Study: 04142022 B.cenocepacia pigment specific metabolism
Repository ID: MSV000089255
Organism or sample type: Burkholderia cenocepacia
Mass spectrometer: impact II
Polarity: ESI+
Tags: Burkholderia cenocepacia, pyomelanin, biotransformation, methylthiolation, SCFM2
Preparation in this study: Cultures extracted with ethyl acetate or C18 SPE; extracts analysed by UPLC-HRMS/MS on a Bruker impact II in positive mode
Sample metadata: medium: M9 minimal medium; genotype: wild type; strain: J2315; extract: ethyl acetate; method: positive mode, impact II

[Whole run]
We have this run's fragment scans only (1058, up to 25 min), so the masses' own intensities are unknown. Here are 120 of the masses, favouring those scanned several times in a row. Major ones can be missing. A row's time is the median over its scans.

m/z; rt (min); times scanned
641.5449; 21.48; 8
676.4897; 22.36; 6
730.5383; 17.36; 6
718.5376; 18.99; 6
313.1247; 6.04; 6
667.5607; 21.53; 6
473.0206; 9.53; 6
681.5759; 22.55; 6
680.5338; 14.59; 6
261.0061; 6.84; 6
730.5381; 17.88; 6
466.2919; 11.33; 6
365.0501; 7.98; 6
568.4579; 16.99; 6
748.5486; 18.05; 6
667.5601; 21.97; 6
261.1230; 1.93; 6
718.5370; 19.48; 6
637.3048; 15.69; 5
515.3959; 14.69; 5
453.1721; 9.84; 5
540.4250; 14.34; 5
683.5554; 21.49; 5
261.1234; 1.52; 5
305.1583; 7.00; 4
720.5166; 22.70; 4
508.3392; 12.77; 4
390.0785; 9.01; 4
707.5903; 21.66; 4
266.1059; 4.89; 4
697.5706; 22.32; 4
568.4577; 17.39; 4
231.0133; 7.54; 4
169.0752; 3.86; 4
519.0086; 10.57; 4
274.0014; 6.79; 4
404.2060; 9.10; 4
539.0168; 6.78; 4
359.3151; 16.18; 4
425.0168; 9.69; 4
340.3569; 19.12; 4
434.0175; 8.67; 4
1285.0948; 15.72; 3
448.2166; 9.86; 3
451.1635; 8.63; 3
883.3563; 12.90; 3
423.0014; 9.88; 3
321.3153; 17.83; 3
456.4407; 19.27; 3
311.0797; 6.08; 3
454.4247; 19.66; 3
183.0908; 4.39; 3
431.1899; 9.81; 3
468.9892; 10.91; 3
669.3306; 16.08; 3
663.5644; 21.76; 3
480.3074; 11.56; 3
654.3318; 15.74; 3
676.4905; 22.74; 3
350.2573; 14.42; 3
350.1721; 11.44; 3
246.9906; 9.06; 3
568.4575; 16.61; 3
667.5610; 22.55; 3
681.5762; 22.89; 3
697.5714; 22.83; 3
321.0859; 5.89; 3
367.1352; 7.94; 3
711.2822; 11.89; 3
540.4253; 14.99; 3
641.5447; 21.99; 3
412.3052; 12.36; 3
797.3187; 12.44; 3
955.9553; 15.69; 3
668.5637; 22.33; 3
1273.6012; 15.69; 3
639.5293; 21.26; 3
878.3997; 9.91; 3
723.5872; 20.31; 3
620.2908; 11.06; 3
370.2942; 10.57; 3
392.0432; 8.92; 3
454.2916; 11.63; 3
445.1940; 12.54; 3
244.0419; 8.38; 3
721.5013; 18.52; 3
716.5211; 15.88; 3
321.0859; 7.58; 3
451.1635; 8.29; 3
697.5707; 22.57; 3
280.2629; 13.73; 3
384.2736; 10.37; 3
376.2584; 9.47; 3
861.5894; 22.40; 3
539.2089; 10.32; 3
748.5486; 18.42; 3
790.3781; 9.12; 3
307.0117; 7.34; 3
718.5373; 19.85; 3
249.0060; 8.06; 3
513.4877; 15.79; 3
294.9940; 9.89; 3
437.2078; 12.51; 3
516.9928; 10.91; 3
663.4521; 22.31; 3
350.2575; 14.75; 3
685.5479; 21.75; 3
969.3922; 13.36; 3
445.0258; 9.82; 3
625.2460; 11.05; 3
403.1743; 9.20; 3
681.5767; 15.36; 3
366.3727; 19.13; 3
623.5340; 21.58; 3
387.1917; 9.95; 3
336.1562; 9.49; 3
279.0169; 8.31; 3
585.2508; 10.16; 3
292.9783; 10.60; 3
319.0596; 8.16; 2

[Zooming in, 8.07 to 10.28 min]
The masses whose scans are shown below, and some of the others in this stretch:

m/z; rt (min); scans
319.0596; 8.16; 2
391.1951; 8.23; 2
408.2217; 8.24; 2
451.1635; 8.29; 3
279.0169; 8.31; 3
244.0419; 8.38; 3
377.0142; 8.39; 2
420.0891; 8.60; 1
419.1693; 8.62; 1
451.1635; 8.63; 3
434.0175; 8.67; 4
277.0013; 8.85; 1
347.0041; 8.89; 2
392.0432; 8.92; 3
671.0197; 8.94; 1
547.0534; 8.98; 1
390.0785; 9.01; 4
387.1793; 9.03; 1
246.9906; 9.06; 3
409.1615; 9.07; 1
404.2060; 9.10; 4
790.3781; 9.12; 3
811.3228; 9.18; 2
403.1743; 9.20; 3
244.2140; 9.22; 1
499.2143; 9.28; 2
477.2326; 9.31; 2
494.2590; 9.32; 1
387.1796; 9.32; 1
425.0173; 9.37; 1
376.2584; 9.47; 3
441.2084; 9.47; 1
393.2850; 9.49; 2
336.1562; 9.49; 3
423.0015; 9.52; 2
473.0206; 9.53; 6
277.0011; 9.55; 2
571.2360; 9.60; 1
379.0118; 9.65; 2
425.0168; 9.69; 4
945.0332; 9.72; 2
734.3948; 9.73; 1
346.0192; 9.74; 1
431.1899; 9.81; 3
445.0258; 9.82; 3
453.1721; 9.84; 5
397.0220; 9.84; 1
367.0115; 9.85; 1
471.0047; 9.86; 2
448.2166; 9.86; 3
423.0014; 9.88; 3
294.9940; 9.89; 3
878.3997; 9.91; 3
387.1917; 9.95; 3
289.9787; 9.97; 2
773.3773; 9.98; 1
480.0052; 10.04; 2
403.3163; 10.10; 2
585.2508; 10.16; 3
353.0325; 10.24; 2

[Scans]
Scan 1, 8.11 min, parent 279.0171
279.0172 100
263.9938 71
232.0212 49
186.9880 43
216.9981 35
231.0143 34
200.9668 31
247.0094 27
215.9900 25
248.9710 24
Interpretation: C10H15O3S3+; most likely C10H14O3S3 as [M+H]+. No structure assigned.
Fragment ions:
- 186.9880 C7H7O2S2+
- 200.9668 C7H5O3S2+
- 215.9900 C8H8O3S2+•
- 216.9981 C8H9O3S2+
- 231.0143 C9H11O3S2+
- 232.0212 C9H12O3S2+•
- 248.9710 C8H9O3S3+
- 263.9938 C9H12O3S3+•
- 279.0172 precursor

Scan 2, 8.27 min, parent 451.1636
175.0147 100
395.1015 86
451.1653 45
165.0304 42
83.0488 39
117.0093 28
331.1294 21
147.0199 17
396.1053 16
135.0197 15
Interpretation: Tentative composition C19H33O8P2+.
Fragment ions:
- 83.0488 C5H7O+
- 135.0197 C4H8O3P+
- 147.0199 C5H8O3P+
- 165.0304 C5H10O4P+
- 175.0147 C6H8O4P+
- 395.1015 C15H25O8P2+
- 451.1653 precursor

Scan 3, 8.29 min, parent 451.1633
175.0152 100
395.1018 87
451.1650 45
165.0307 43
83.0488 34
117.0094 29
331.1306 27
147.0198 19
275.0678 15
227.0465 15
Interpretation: Tentative composition C19H33O8P2+.
Fragment ions:
- 83.0488 C5H7O+
- 147.0198 C5H8O3P+
- 165.0307 C5H10O4P+
- 175.0152 C6H8O4P+
- 227.0465 C10H12O4P+
- 395.1018 C15H25O8P2+
- 451.1650 precursor

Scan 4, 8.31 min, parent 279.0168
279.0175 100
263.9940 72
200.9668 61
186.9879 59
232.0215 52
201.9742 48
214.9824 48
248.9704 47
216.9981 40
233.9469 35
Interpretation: C10H15O3S3+; most likely C10H14O3S3 as [M+H]+. No structure assigned. Likely class: Phenols.
Fragment ions:
- 186.9879 C7H7O2S2+
- 200.9668 C7H5O3S2+
- 201.9742 C7H6O3S2+•
- 214.9824 C8H7O3S2+
- 216.9981 C8H9O3S2+
- 232.0215 C9H12O3S2+•
- 248.9704 C8H9O3S3+
- 263.9940 C9H12O3S3+•
- 279.0175 precursor

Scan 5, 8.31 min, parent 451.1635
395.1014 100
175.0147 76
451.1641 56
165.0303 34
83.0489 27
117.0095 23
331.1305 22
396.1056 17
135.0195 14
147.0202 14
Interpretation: Tentative composition C19H33O8P2+.
Fragment ions:
- 83.0489 C5H7O+
- 135.0195 C4H8O3P+
- 147.0202 C5H8O3P+
- 165.0303 C5H10O4P+
- 175.0147 C6H8O4P+
- 395.1014 C15H25O8P2+
- 451.1641 precursor

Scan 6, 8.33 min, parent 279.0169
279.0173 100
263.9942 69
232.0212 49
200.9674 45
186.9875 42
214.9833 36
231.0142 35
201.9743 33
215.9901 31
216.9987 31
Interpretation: C10H15O3S3+; most likely C10H14O3S3 as [M+H]+. No structure assigned. Likely class: Phenols.
Fragment ions:
- 186.9875 C7H7O2S2+
- 200.9674 C7H5O3S2+
- 201.9743 C7H6O3S2+•
- 214.9833 C8H7O3S2+
- 215.9901 C8H8O3S2+•
- 216.9987 C8H9O3S2+
- 231.0142 C9H11O3S2+
- 232.0212 C9H12O3S2+•
- 263.9942 C9H12O3S3+•
- 279.0173 precursor

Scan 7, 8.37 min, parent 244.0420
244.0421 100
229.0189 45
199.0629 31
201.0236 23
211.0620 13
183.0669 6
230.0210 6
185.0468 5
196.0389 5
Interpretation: Tentative composition C13H10NO2S+. Likely class: Benzoxazines.
Structure candidates for C13H9NO2S [M+H]+, most likely first:
- 2-(Methylthio)-3H-phenoxazin-3-one, CSc1cc2nc3ccccc3oc-2cc1=O: 0.43
- 7-methylsulfanylphenoxazin-3-one, CSc1ccc2nc3ccc(=O)cc-3oc2c1: 0.03
- none of these: 0.54
Fragment ions:
- 183.0669 C12H9NO+•
- 185.0468 C11H7NO2+•
- 199.0629 C12H9NO2+•
- 201.0236 C11H7NOS+•
- 211.0620 C13H9NO2+•
- 229.0189 C12H7NO2S+•
- 244.0421 precursor

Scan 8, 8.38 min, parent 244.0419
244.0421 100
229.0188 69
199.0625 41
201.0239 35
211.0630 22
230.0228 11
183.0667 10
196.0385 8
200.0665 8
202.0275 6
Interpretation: Tentative composition C13H10NO2S+.
Structure candidates for C13H9NO2S [M+H]+, most likely first:
- 2-(Methylthio)-3H-phenoxazin-3-one, CSc1cc2nc3ccccc3oc-2cc1=O: 0.43
- 7-methylsulfanylphenoxazin-3-one, CSc1ccc2nc3ccc(=O)cc-3oc2c1: 0.03
- none of these: 0.54
Fragment ions:
- 183.0667 C12H9NO+•
- 199.0625 C12H9NO2+•
- 201.0239 C11H7NOS+•
- 211.0630 C13H9NO2+•
- 229.0188 C12H7NO2S+•
- 244.0421 precursor

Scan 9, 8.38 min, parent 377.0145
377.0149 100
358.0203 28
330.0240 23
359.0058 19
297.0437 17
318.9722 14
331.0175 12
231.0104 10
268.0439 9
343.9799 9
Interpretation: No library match. No formula scored well.

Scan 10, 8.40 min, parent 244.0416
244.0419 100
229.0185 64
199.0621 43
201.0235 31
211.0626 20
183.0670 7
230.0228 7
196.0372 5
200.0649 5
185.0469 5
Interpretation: Tentative composition C13H10NO2S+.
Structure candidates for C13H9NO2S [M+H]+, most likely first:
- 2-(Methylthio)-3H-phenoxazin-3-one, CSc1cc2nc3ccccc3oc-2cc1=O: 0.43
- 7-methylsulfanylphenoxazin-3-one, CSc1ccc2nc3ccc(=O)cc-3oc2c1: 0.03
- none of these: 0.54
Fragment ions:
- 183.0670 C12H9NO+•
- 199.0621 C12H9NO2+•
- 201.0235 C11H7NOS+•
- 211.0626 C13H9NO2+•
- 229.0185 C12H7NO2S+•
- 244.0419 precursor

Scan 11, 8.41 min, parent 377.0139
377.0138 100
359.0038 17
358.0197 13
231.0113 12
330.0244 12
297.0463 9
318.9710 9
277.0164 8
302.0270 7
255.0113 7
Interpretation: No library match. No formula scored well. Mass differences fit H2O to 359.0038, HPO3 to 297.0463.

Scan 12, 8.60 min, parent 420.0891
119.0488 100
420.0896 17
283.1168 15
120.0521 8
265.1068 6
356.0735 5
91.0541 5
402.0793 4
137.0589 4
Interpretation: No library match. Candidate ion formulas, none certain: C15H22N3O7S2+ 0.15.

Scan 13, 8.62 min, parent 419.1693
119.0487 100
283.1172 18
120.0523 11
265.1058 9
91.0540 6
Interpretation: C22H27O8+; most likely C22H26O8 as [M+H]+. No structure assigned. Likely class: Benzene and substituted derivatives.
Fragment ions:
- 91.0540 C7H7+
- 119.0487 C8H7O+
- 265.1058 C14H17O5+
- 283.1172 C14H19O6+

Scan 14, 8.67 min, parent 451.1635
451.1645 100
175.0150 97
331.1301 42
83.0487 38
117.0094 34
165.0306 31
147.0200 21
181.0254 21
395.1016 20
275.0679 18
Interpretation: Tentative composition C19H33O8P2+.
Fragment ions:
- 83.0487 C5H7O+
- 147.0200 C5H8O3P+
- 165.0306 C5H10O4P+
- 175.0150 C6H8O4P+
- 181.0254 C5H10O5P+
- 395.1016 C15H25O8P2+
- 451.1645 precursor

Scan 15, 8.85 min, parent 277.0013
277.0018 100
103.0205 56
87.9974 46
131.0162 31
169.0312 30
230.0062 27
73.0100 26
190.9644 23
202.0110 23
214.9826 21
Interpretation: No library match. Candidate ion formulas, none certain: C9H9O8S+ 0.31.

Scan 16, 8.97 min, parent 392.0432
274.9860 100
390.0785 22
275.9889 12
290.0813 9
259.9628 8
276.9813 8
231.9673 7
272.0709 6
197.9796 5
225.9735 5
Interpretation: Reads as inorganic or metal-containing ion.

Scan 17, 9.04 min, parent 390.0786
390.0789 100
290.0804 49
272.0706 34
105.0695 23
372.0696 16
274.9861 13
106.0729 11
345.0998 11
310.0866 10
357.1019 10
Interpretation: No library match. No formula scored well. Fragments with one fitting formula: 105.0695 C8H9+.

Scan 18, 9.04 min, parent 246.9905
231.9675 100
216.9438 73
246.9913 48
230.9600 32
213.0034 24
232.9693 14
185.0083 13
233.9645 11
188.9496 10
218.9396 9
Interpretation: C9H10O2S3, [M+H]+, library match (level 2). SMILES CSC1=CC(=O)C(SC)=C(SC)C1=O.
Fragment ions:
- 185.0083 C8H9OS2+
- 188.9496 C6H5OS3+
- 213.0034 C9H9O2S2+
- 216.9438 C7H5O2S3+
- 230.9600 C8H7O2S3+
- 231.9675 C8H8O2S3+•
- 246.9913 precursor

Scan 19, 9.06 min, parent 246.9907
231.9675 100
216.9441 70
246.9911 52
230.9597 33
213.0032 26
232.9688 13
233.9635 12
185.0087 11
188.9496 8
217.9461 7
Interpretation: [M+H]+ of C9H10O2S3; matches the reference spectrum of CSC1=CC(=O)C(SC)=C(SC)C1=O. Belongs to Organic oxygen compounds / Organooxygen compounds.
Fragment ions:
- 185.0087 C8H9OS2+
- 188.9496 C6H5OS3+
- 213.0032 C9H9O2S2+
- 216.9441 C7H5O2S3+
- 230.9597 C8H7O2S3+
- 231.9675 C8H8O2S3+•
- 246.9911 precursor

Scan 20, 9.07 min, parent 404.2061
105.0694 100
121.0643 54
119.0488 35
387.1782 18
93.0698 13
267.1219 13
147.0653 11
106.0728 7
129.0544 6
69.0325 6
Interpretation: C22H30NO6+; most likely C22H26O6 as [M+NH4]+. No structure assigned.
Structure candidates for C22H26O6 [M+NH4]+, most likely first:
- Cc1ccc(C2OC3COC(c4ccc(C)cc4)OC3C(C(O)CO)O2)cc1: 0.47
- Cc1ccc(C2OCC(C(O)C(O)C3COC(c4ccc(C)cc4)O3)O2)cc1: 0.09
- Cc1ccccc1C1OC2COC(c3ccccc3C)OC2C(C(O)CO)O1: 0.04
- Cc1ccc(C2OCC(C3OC(c4ccc(C)cc4)OC3C(O)CO)O2)cc1: 0.03
- none of these: 0.37
Fragment ions:
- 69.0325 C4H5O+
- 93.0698 C7H9+
- 105.0694 C8H9+
- 119.0488 C8H7O+
- 121.0643 C8H9O+
- 129.0544 C6H9O3+
- 147.0653 C6H11O4+
- 267.1219 C14H19O5+
- 387.1782 C22H27O6+

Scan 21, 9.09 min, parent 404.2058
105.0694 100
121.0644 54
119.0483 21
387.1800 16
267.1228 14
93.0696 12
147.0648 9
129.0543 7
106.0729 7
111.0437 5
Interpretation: C22H30NO6+; most likely C22H26O6 as [M+NH4]+. No structure assigned.
Structure candidates for C22H26O6 [M+NH4]+, most likely first:
- Cc1ccc(C2OC3COC(c4ccc(C)cc4)OC3C(C(O)CO)O2)cc1: 0.47
- Cc1cccc(C2OC3COC(c4cccc(C)c4)OC3C(C(O)CO)O2)c1: 0.06
- Cc1ccccc1C1OC2COC(c3ccccc3C)OC2C(C(O)CO)O1: 0.05
- Cc1ccc(C2OCC(C3OC(c4ccc(C)cc4)OC3C(O)CO)O2)cc1: 0.04
- none of these: 0.38
Fragment ions:
- 93.0696 C7H9+
- 105.0694 C8H9+
- 111.0437 C6H7O2+
- 119.0483 C8H7O+
- 121.0644 C8H9O+
- 129.0543 C6H9O3+
- 147.0648 C6H11O4+
- 267.1228 C14H19O5+
- 387.1800 C22H27O6+

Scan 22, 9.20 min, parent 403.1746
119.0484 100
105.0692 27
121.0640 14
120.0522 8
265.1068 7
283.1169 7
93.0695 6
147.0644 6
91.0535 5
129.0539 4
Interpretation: C22H27O7+; most likely C22H26O7 as [M+H]+. No structure assigned. Likely class: Benzene and substituted derivatives.
Structure candidates for C22H26O7 [M+H]+, most likely first:
- Cc1ccc(C2OC3COC(c4ccc(CO)cc4)OC3C(C(O)CO)O2)cc1 (in silico): 0.06
- Cc1ccc(C2OCC3OC(c4ccc(CO)cc4)OC(C(O)CO)C3O2)cc1 (in silico): 0.04
- Cc1ccc(C(=O)OCC(O)C(O)C(O)C2COC(c3ccc(C)cc3)O2)cc1 (in silico): 0.04
- none of these: 0.86
Fragment ions:
- 91.0535 C7H7+
- 93.0695 C7H9+
- 105.0692 C8H9+
- 119.0484 C8H7O+
- 121.0640 C8H9O+
- 129.0539 C6H9O3+
- 147.0644 C6H11O4+
- 265.1068 C14H17O5+
- 283.1169 C14H19O6+

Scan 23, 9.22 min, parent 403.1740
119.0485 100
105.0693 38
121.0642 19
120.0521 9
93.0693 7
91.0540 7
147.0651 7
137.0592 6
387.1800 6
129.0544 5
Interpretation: C22H27O7+; most likely C22H26O7 as [M+H]+. No structure assigned. Likely class: Benzene and substituted derivatives.
Structure candidates for C22H26O7 [M+H]+, most likely first:
- Cc1ccc(C2OC3COC(c4ccc(CO)cc4)OC3C(C(O)CO)O2)cc1 (in silico): 0.06
- Cc1ccc(C2OCC3OC(c4ccc(CO)cc4)OC(C(O)CO)C3O2)cc1 (in silico): 0.04
- Cc1ccc(C(=O)OCC(O)C(O)C(O)C2COC(c3ccc(C)cc3)O2)cc1 (in silico): 0.04
- none of these: 0.86
Fragment ions:
- 91.0540 C7H7+
- 93.0693 C7H9+
- 105.0693 C8H9+
- 119.0485 C8H7O+
- 121.0642 C8H9O+
- 129.0544 C6H9O3+
- 137.0592 C8H9O2+
- 147.0651 C6H11O4+

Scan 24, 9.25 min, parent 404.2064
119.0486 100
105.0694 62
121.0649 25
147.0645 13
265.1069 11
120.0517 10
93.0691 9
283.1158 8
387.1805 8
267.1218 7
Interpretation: C22H30NO6+; most likely C22H26O6 as [M+NH4]+. No structure assigned.
Structure candidates for C22H26O6 [M+NH4]+, most likely first:
- Cc1ccc(C2OC3COC(c4ccc(C)cc4)OC3C(C(O)CO)O2)cc1: 0.44
- Cc1ccc(C2OCC(C(O)C(O)C3COC(c4ccc(C)cc4)O3)O2)cc1: 0.07
- Cc1ccc(C2OCC(C3OC(c4ccc(C)cc4)OC3C(O)CO)O2)cc1: 0.04
- Cc1cccc(C2OC3COC(c4cccc(C)c4)OC3C(C(O)CO)O2)c1: 0.03
- none of these: 0.42
Fragment ions:
- 93.0691 C7H9+
- 105.0694 C8H9+
- 119.0486 C8H7O+
- 121.0649 C8H9O+
- 147.0645 C6H11O4+
- 265.1069 C14H17O5+
- 267.1218 C14H19O5+
- 283.1158 C14H19O6+
- 387.1805 C22H27O6+

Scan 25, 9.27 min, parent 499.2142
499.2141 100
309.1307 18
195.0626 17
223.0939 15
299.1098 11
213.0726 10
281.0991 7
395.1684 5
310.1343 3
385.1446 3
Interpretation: C22H36NaO11+; most likely C22H36O11 as [M+Na]+. No structure assigned. Likely class: Carboxylic acids and derivatives.
Structure candidates for C22H36O11 [M+Na]+, most likely first:
- CCOC(=O)CC(C)OC(=O)CC(C)OC(=O)CC(C)OC(=O)CC(C)OC(=O)CC(C)O (in silico): 0.20
- none of these: 0.80
Fragment ions:
- 195.0626 C8H12NaO4+
- 213.0726 C8H14NaO5+
- 223.0939 C10H16NaO4+
- 281.0991 C12H18NaO6+
- 385.1446 C16H26NaO9+
- 499.2141 precursor

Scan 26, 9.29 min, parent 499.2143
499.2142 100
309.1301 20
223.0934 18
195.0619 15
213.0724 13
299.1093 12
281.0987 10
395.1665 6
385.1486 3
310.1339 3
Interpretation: C22H36NaO11+; most likely C22H36O11 as [M+Na]+. No structure assigned. Likely class: Carboxylic acids and derivatives.
Structure candidates for C22H36O11 [M+Na]+, most likely first:
- CCOC(=O)CC(C)OC(=O)CC(C)OC(=O)CC(C)OC(=O)CC(C)OC(=O)CC(C)O (in silico): 0.20
- none of these: 0.80
Fragment ions:
- 195.0619 C8H12NaO4+
- 213.0724 C8H14NaO5+
- 223.0934 C10H16NaO4+
- 281.0987 C12H18NaO6+
- 299.1093 C12H20NaO7+
- 309.1301 C14H22NaO6+
- 385.1486 C18H25O9+
- 499.2142 precursor

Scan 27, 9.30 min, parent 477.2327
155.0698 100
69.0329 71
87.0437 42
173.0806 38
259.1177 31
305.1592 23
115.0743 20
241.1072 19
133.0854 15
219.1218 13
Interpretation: Elutes with scan 25, and together they fit one molecule, C22H36O11, as [M+Na]+ there and [M+H]+ here. So this ion is probably C22H37O11+.
Structure candidates for C22H36O11 [M+H]+, most likely first:
- CCOC(=O)CC(C)OC(=O)CC(C)OC(=O)CC(C)OC(=O)CC(C)OC(=O)CC(C)O (in silico): 0.18
- none of these: 0.82
Fragment ions:
- 69.0329 C4H5O+
- 87.0437 C4H7O2+
- 115.0743 C6H11O2+
- 133.0854 C6H13O3+
- 155.0698 C8H11O3+
- 173.0806 C8H13O4+
- 219.1218 C10H19O5+
- 241.1072 C12H17O5+
- 259.1177 C12H19O6+
- 305.1592 C14H25O7+

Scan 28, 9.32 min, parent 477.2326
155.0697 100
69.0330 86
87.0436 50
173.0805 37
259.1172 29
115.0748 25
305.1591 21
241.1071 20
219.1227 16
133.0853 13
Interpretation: Appears at about the same time as scan 25, and together they fit one molecule, C22H36O11, as [M+Na]+ there and [M+H]+ here. That would make the ion C22H37O11+.
Structure candidates for C22H36O11 [M+H]+, most likely first:
- CCOC(=O)CC(C)OC(=O)CC(C)OC(=O)CC(C)OC(=O)CC(C)OC(=O)CC(C)O (in silico): 0.18
- none of these: 0.82
Fragment ions:
- 69.0330 C4H5O+
- 87.0436 C4H7O2+
- 115.0748 C6H11O2+
- 133.0853 C6H13O3+
- 155.0697 C8H11O3+
- 173.0805 C8H13O4+
- 219.1227 C10H19O5+
- 241.1071 C12H17O5+
- 259.1172 C12H19O6+
- 305.1591 C14H25O7+

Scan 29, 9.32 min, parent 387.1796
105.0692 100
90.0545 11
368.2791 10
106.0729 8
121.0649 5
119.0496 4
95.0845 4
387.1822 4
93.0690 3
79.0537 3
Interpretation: C22H27O6+; most likely C22H26O6 as [M+H]+. No structure assigned.
Structure candidates for C22H26O6 [M+H]+, most likely first:
- Cc1ccc(C2OC3COC(c4ccc(C)cc4)OC3C(C(O)CO)O2)cc1: 0.51
- Cc1ccc(C2OCC(C3OC(c4ccc(C)cc4)OC3C(O)CO)O2)cc1: 0.05
- Cc1ccc(C2OCC(C(O)C(O)C3COC(c4ccc(C)cc4)O3)O2)cc1: 0.04
- none of these: 0.40
Fragment ions:
- 105.0692 C8H9+
- 121.0649 C8H9O+
- 387.1822 precursor

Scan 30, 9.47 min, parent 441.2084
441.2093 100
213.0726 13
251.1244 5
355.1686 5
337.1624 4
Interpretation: C20H34NaO9+; most likely C20H34O9 as [M+Na]+. No structure assigned.
Fragment ions:
- 213.0726 C8H14NaO5+
- 251.1244 C12H20NaO4+
- 441.2093 precursor

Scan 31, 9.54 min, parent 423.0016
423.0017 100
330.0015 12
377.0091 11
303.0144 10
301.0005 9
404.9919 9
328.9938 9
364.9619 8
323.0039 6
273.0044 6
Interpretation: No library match. No formula scored well. Mass differences fit H2O to 404.9919.

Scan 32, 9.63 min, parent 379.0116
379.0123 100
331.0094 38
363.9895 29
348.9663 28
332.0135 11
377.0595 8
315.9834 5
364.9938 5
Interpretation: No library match. Candidate ion formulas, none certain: C20H12ClN2S2+ 0.30; C11H16NaO9S2+ 0.21. Mass differences fit CH4S to 331.0094.

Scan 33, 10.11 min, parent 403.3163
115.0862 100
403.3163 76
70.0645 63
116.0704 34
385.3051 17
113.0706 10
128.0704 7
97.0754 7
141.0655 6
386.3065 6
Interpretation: C21H43N2O5+; most likely C21H42N2O5 as [M+H]+. No structure assigned. Likely class: Carboxylic acids and derivatives.
Structure candidates for C21H42N2O5 [M+H]+, most likely first:
- CCCCCCCCCCCCCC(O)C(O)C(=O)NC(CCCN)C(=O)O (in silico): 0.13
- NCCCC(NC(=O)CC(O)CCCCCCCCCCCCCO)C(=O)O (in silico): 0.07
- none of these: 0.80
Fragment ions:
- 70.0645 C4H8N+
- 97.0754 C5H9N2+
- 113.0706 C5H9N2O+
- 115.0862 C5H11N2O+
- 116.0704 C5H10NO2+
- 128.0704 C6H10NO2+
- 141.0655 C6H9N2O2+
- 385.3051 C21H41N2O4+
- 403.3163 precursor

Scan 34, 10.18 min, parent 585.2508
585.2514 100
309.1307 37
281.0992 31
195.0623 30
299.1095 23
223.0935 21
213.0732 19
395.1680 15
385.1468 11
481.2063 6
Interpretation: C26H42NaO13+; most likely C26H42O13 as [M+Na]+. No structure assigned. Likely class: Carboxylic acids and derivatives.
Structure candidates for C26H42O13 [M+Na]+, most likely first:
- CCOC(=O)CC(C)OC(=O)CC(C)OC(=O)CC(C)OC(=O)CC(C)OC(=O)CC(C)OC(=O)CC(C)O (in silico): 0.15
- none of these: 0.85
Fragment ions:
- 195.0623 C8H12NaO4+
- 213.0732 C8H14NaO5+
- 223.0935 C10H16NaO4+
- 299.1095 C12H20NaO7+
- 481.2063 C24H33O10+
- 585.2514 precursor

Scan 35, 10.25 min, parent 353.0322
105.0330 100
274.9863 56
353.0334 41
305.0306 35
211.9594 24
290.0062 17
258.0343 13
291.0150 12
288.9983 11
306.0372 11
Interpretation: Probably not a sample metabolite as such: iron adduct ion, FeC11H20NO6Cl+.

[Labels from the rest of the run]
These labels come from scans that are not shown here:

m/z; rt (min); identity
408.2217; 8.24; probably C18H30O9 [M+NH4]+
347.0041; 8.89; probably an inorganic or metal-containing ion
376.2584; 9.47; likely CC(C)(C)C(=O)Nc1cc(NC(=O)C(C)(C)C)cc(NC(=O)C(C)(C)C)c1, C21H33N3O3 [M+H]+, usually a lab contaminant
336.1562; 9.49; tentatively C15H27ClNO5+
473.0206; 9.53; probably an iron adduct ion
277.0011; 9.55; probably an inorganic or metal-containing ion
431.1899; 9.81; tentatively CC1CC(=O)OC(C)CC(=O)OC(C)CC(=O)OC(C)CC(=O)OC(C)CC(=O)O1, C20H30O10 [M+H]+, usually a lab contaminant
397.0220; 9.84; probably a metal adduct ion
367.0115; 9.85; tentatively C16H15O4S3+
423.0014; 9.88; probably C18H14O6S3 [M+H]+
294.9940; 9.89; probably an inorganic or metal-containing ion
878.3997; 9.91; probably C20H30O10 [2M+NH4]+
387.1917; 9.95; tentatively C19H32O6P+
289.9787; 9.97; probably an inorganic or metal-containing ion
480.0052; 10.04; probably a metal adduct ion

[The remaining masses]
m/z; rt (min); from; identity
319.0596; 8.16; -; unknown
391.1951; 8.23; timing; probably [M+H]+ of the molecule that gives 408.2217 (C18H30O9)
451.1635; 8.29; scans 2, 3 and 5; tentatively C19H33O8P2+
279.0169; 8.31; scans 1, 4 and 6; probably C10H14O3S3 [M+H]+
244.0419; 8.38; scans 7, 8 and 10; tentatively C13H10NO2S+
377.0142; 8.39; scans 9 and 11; unknown
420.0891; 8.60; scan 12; unknown
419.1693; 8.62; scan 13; probably C22H26O8 [M+H]+
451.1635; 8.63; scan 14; tentatively C19H33O8P2+
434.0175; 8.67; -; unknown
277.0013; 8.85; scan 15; unknown
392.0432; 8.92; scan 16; probably an inorganic or metal-containing ion
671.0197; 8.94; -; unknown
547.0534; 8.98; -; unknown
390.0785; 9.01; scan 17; unknown
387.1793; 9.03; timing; probably [M+H]+ of the molecule that gives 404.2060 (C22H26O6)
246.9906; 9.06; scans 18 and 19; putatively CSC1=CC(=O)C(SC)=C(SC)C1=O, C9H10O2S3 [M+H]+
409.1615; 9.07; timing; probably [M+Na]+ of the molecule that gives 404.2060 (C22H26O6)
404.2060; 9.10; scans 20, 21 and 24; probably C22H26O6 [M+NH4]+
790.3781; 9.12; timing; probably [2M+NH4]+ of the molecule that gives 404.2060 (C22H26O6)
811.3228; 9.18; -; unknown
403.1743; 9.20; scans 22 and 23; probably C22H26O7 [M+H]+
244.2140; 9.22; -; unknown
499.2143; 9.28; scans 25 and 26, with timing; probably [M+Na]+ of the molecule that gives 477.2326 (C22H36O11)
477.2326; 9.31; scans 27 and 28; probably C22H36O11 [M+H]+
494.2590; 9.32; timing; probably [M+NH4]+ of the molecule that gives 477.2326 (C22H36O11)
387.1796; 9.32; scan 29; probably C22H26O6 [M+H]+
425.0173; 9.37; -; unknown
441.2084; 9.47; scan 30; probably C20H34O9 [M+Na]+
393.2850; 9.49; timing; probably [M+NH4]+ of the molecule that gives 376.2584 (C21H33N3O3), usually a lab contaminant
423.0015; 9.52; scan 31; unknown
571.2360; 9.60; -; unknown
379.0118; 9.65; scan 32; unknown
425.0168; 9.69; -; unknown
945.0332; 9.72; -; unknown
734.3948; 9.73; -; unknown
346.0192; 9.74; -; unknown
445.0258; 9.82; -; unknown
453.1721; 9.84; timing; probably [M+Na]+ of the molecule that gives 431.1899 (C20H30O10), usually a lab contaminant
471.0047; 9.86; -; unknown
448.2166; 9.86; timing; probably [M+NH4]+ of the molecule that gives 431.1899 (C20H30O10), usually a lab contaminant
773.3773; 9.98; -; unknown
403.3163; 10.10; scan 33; probably C21H42N2O5 [M+H]+
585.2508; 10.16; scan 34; probably C26H42O13 [M+Na]+
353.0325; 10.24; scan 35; probably an iron adduct ion

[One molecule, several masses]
- At 8.24 min, 2 masses probably come from one molecule, C18H30O9: 408.2217 [M+NH4]+ and 391.1951 [M+H]+.
- At 9.10 min, 4 masses probably come from one molecule, C22H26O6: 404.2060 [M+NH4]+, 387.1793 [M+H]+, 409.1615 [M+Na]+ and 790.3781 [2M+NH4]+.
- At 9.31 min, 3 masses probably come from one molecule, C22H36O11: 477.2326 [M+H]+, 499.2143 [M+Na]+ and 494.2590 [M+NH4]+.
- At 9.47 min, 2 masses probably come from one molecule, likely CC(C)(C)C(=O)Nc1cc(NC(=O)C(C)(C)C)cc(NC(=O)C(C)(C)C)c1 (C21H33N3O3), usually a lab contaminant: 376.2584 [M+H]+ and 393.2850 [M+NH4]+.
- At 9.81 min, 3 masses probably come from one molecule, tentatively CC1CC(=O)OC(C)CC(=O)OC(C)CC(=O)OC(C)CC(=O)OC(C)CC(=O)O1 (C20H30O10), usually a lab contaminant: 431.1899 [M+H]+, 453.1721 [M+Na]+ and 448.2166 [M+NH4]+.